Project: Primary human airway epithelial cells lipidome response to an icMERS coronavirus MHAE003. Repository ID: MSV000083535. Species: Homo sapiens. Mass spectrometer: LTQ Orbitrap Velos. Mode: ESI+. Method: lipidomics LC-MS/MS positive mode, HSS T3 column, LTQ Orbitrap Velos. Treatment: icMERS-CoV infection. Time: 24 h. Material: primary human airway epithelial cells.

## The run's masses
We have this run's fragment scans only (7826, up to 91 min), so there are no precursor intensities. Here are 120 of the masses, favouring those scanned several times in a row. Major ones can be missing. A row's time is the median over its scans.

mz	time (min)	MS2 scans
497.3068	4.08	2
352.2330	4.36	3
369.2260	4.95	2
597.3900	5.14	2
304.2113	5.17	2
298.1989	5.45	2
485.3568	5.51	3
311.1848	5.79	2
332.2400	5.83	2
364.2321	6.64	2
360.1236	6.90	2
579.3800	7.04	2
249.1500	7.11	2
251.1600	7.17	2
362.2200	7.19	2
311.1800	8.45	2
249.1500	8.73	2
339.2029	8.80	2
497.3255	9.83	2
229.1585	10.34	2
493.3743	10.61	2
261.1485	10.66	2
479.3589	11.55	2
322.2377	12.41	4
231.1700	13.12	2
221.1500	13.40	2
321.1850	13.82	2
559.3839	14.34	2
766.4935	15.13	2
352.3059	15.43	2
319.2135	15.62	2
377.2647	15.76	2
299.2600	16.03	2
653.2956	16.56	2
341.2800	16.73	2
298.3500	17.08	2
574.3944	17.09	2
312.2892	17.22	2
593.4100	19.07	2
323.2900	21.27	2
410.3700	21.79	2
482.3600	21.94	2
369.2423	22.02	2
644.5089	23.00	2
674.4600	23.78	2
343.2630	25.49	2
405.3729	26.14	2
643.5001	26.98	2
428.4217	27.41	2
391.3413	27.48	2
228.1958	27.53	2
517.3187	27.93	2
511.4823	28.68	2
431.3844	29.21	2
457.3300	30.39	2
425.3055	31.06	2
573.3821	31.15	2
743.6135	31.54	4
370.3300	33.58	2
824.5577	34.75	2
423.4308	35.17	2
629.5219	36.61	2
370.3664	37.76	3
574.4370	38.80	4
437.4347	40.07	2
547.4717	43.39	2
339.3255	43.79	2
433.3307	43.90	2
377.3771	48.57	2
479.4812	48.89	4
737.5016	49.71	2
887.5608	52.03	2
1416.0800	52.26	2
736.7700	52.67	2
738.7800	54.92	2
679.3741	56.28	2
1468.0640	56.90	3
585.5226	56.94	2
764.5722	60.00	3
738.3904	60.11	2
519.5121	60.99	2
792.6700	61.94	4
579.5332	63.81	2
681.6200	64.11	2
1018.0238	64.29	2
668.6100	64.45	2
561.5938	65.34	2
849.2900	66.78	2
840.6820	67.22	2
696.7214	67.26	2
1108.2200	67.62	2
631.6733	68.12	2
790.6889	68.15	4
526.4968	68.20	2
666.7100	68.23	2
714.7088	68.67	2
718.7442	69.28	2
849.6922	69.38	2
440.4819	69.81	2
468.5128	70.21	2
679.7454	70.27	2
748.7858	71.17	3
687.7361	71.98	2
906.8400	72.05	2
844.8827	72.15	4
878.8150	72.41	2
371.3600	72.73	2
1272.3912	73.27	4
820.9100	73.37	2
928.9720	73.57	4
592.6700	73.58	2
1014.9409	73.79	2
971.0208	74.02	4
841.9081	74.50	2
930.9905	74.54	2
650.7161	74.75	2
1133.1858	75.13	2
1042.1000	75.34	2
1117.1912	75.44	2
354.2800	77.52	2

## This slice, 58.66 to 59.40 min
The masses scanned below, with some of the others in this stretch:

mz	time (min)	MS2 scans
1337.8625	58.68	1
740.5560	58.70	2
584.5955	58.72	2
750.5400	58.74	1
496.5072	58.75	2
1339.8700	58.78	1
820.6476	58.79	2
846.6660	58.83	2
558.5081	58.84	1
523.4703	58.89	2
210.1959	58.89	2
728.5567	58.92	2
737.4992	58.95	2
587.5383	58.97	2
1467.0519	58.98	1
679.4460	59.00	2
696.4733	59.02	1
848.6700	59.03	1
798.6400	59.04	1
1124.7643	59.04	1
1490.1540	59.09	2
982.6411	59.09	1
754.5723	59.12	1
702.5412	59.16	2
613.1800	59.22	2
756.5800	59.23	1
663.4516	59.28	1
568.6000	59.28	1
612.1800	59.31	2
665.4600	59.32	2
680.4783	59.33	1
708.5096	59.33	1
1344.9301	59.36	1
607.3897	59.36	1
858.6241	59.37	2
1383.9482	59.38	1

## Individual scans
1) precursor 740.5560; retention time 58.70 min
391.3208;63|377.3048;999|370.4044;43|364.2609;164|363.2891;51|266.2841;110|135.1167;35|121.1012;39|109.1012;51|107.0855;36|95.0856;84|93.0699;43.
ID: Composition C42H79NO7P+; not identified further. Estimated probability 0.99.
Peak assignments: 391.3208 C25H43O3+ | 377.3048 C24H41O3+ | 370.4044 C24H52NO+ | 364.2609 C18H39NO4P+ | 363.2891 C23H39O3+ | 266.2841 C18H36N+ | 109.1012 C8H13+ | 95.0856 C7H11+ | 93.0699 C7H9+

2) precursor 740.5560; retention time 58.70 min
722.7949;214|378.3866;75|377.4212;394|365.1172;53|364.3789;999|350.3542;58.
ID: Composition C42H79NO7P+; not identified further. A better scan would help confirm this. Much of the strong signal is not assigned to this ion.

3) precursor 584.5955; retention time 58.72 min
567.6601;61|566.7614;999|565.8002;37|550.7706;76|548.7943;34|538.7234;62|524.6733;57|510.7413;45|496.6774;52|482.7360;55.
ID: Ion formula probably C37H78NO3+. A better scan would help confirm this. Much of the strong signal is not assigned to this ion.

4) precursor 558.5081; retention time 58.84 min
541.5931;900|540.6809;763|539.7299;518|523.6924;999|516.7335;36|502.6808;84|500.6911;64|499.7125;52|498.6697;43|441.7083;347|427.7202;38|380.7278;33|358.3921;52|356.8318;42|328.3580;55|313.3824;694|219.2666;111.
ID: Likely inorganic or metal-containing ion. Estimated probability 0.65.

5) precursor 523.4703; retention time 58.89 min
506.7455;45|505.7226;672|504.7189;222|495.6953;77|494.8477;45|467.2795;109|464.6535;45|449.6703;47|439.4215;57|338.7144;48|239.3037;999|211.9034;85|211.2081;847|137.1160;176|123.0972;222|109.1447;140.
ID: Composition C33H63O4+; not identified further. A better scan would help confirm this.

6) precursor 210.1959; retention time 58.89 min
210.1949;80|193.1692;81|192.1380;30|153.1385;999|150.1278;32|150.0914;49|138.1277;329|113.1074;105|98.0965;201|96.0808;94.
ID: Ion C12H24N3+, likely [M+H]+ of C12H23N3; structure open. Estimated probability 0.85.
Peak assignments: 210.1949 precursor | 193.1692 C12H21N2+ loss of NH3 | 153.1385 C9H17N2+ loss of C3H7N | 138.1277 C9H16N+ loss of C3H8N2 | 113.1074 C6H13N2+ loss of C6H11N | 98.0965 C6H12N+ loss of C6H12N2 | 96.0808 C6H10N+ loss of C6H14N2

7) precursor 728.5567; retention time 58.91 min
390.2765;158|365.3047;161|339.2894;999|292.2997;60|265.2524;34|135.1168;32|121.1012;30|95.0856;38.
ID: Ion C41H79NO7P+, likely [M+H]+ of C41H78NO7P; structure open. Estimated probability 0.95. Likely class: Glycerophospholipids.
Peak assignments: 390.2765 C20H41NO4P+ | 365.3047 C23H41O3+ | 339.2894 C21H39O3+ | 292.2997 C20H38N+

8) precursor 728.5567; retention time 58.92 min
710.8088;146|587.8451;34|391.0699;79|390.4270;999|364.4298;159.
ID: Ion formula probably C41H79NO7P+. Much of the strong signal is not assigned to this ion.

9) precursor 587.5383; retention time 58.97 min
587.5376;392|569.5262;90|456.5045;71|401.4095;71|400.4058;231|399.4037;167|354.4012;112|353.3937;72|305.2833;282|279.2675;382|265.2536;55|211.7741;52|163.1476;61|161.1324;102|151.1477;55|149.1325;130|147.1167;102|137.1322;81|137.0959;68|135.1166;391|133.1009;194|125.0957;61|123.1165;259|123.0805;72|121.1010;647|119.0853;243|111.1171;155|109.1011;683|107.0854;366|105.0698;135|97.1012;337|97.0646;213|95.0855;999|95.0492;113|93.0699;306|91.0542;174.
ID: Ion formula probably C39H71O3+. Estimated probability 0.71.
Peak assignments: 587.5376 precursor | 569.5262 C39H69O2+ loss of H2O | 400.4058 C29H52+• | 305.2833 C21H37O+ | 279.2675 C19H35O+ | 265.2536 C18H33O+ | 163.1476 C12H19+ | 161.1324 C12H17+ | 151.1477 C11H19+ | 149.1325 C11H17+ | 147.1167 C11H15+ | 137.1322 C10H17+ | 137.0959 C9H13O+ | 135.1166 C10H15+ | 133.1009 C10H13+ | 125.0957 C8H13O+ | 123.1165 C9H15+ | 123.0805 C8H11O+ | 121.1010 C9H13+ | 119.0853 C9H11+ | 111.1171 C8H15+ | 109.1011 C8H13+ | 107.0854 C8H11+ | 105.0698 C8H9+ | 97.1012 C7H13+ | 97.0646 C6H9O+ | 95.0855 C7H11+ | 95.0492 C6H7O+ | 93.0699 C7H9+ | 91.0542 C7H7+

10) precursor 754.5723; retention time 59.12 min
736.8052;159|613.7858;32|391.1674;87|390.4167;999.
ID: Composition C43H81NO7P+; not identified further. A better scan would help confirm this. Much of the strong signal is not assigned to this ion.

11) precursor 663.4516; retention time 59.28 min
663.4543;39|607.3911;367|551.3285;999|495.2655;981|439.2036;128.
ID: [M+H]+ of C42H63O4P, probably Tris(2,4-di-tert-butylphenyl)phosphate, CC(C)(C)c1ccc(OP(=O)(Oc2ccc(C(C)(C)C)cc2C(C)(C)C)Oc2ccc(C(C)(C)C)cc2C(C)(C)C)c(C(C)(C)C)c1. Estimated probability 0.80. Likely class: Organic phosphoric acids and derivatives.
Candidates for C42H63O4P [M+H]+, with the chance of each: Tris(2,4-di-tert-butylphenyl)phosphate, CC(C)(C)c1ccc(OP(=O)(Oc2ccc(C(C)(C)C)cc2C(C)(C)C)Oc2ccc(C(C)(C)C)cc2C(C)(C)C)c(C(C)(C)C)c1, p=80% | tris(3,5-ditert-butylphenyl) phosphate, CC(C)(C)c1cc(OP(=O)(Oc2cc(C(C)(C)C)cc(C(C)(C)C)c2)Oc2cc(C(C)(C)C)cc(C(C)(C)C)c2)cc(C(C)(C)C)c1, p=4% | something else, p=16%
Peak assignments: 663.4543 precursor | 607.3911 C38H56O4P+ loss of C4H8 | 551.3285 C34H48O4P+ loss of C8H16 | 495.2655 C30H40O4P+ loss of C12H24 | 439.2036 C26H32O4P+

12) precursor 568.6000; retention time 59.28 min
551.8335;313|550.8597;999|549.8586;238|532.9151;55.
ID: Composition C37H78NO2+; not identified further. A better scan would help confirm this.

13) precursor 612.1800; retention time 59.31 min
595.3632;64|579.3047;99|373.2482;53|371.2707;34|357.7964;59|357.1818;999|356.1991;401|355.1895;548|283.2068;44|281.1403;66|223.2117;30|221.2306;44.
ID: Likely siloxane background ion. A better scan would help confirm this. Estimated probability 0.89.

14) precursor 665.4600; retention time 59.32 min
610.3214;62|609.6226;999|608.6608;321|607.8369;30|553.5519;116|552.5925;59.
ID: Ion formula probably C42H64O4P+. The selected precursor is its M+2 isotope peak.

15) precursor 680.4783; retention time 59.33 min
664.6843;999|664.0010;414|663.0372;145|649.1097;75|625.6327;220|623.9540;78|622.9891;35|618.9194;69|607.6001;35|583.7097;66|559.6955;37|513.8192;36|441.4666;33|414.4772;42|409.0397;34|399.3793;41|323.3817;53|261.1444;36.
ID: Ion formula probably C42H67NO4P+. Another ion of the same compound would help confirm this. Much of the strong signal is not assigned to this ion.

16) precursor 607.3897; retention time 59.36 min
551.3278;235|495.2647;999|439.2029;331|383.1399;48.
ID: Ion C38H56O4P+, likely [M+H]+ of C38H55O4P; structure open. Estimated probability 0.88.
Candidates for C38H55O4P [M+H]+, with the chance of each: CC(C)(C)c1ccc(OP(=O)(Oc2ccc(C(C)(C)C)cc2C(C)(C)C)Oc2ccc(C(C)(C)C)cc2C(C)(C)C)cc1 (in silico), p=16% | (2-tert-butylphenyl) bis(2,4-ditert-butylphenyl) phosphate, CC(C)(C)c1ccc(OP(=O)(Oc2ccccc2C(C)(C)C)Oc2ccc(C(C)(C)C)cc2C(C)(C)C)c(C(C)(C)C)c1, p=4% | something else, p=80%
Peak assignments: 551.3278 C34H48O4P+ loss of C4H8 | 495.2647 C30H40O4P+ loss of C8H16 | 439.2029 C26H32O4P+ loss of C12H24 | 383.1399 C22H24O4P+

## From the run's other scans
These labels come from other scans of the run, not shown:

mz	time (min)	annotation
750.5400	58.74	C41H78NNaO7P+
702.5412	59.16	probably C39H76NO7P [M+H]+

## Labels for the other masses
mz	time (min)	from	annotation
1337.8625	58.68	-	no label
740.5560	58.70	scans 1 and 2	C42H79NO7P+
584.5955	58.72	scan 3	tentatively C37H78NO3+ (the spectrum may be mixed)
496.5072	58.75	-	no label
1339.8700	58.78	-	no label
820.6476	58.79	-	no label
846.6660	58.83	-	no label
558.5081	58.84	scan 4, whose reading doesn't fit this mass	no label
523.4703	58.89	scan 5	probably C33H63O4+
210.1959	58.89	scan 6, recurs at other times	probably C12H23N3 [M+H]+ (perhaps background, or a peak's tail)
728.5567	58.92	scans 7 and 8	probably C41H78NO7P [M+H]+
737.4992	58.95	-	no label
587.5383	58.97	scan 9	tentatively C39H71O3+
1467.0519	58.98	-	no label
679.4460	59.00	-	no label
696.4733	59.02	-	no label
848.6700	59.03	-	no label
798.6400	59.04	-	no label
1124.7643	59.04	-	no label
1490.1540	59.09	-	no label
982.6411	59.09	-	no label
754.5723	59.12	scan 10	probably C43H81NO7P+ (the spectrum may be mixed)
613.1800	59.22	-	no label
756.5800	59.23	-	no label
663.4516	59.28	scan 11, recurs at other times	likely Tris(2,4-di-tert-butylphenyl)phosphate, C42H63O4P [M+H]+, usually a lab contaminant (perhaps background, or a peak's tail)
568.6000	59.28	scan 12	probably C37H78NO2+
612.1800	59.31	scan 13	probably a siloxane background ion
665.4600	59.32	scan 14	perhaps an isotope peak of C42H64O4P+
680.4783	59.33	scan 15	tentatively C42H67NO4P+ (the spectrum may be mixed)
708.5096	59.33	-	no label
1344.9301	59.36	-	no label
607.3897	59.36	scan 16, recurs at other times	probably C38H55O4P [M+H]+ (perhaps background, or a peak's tail)
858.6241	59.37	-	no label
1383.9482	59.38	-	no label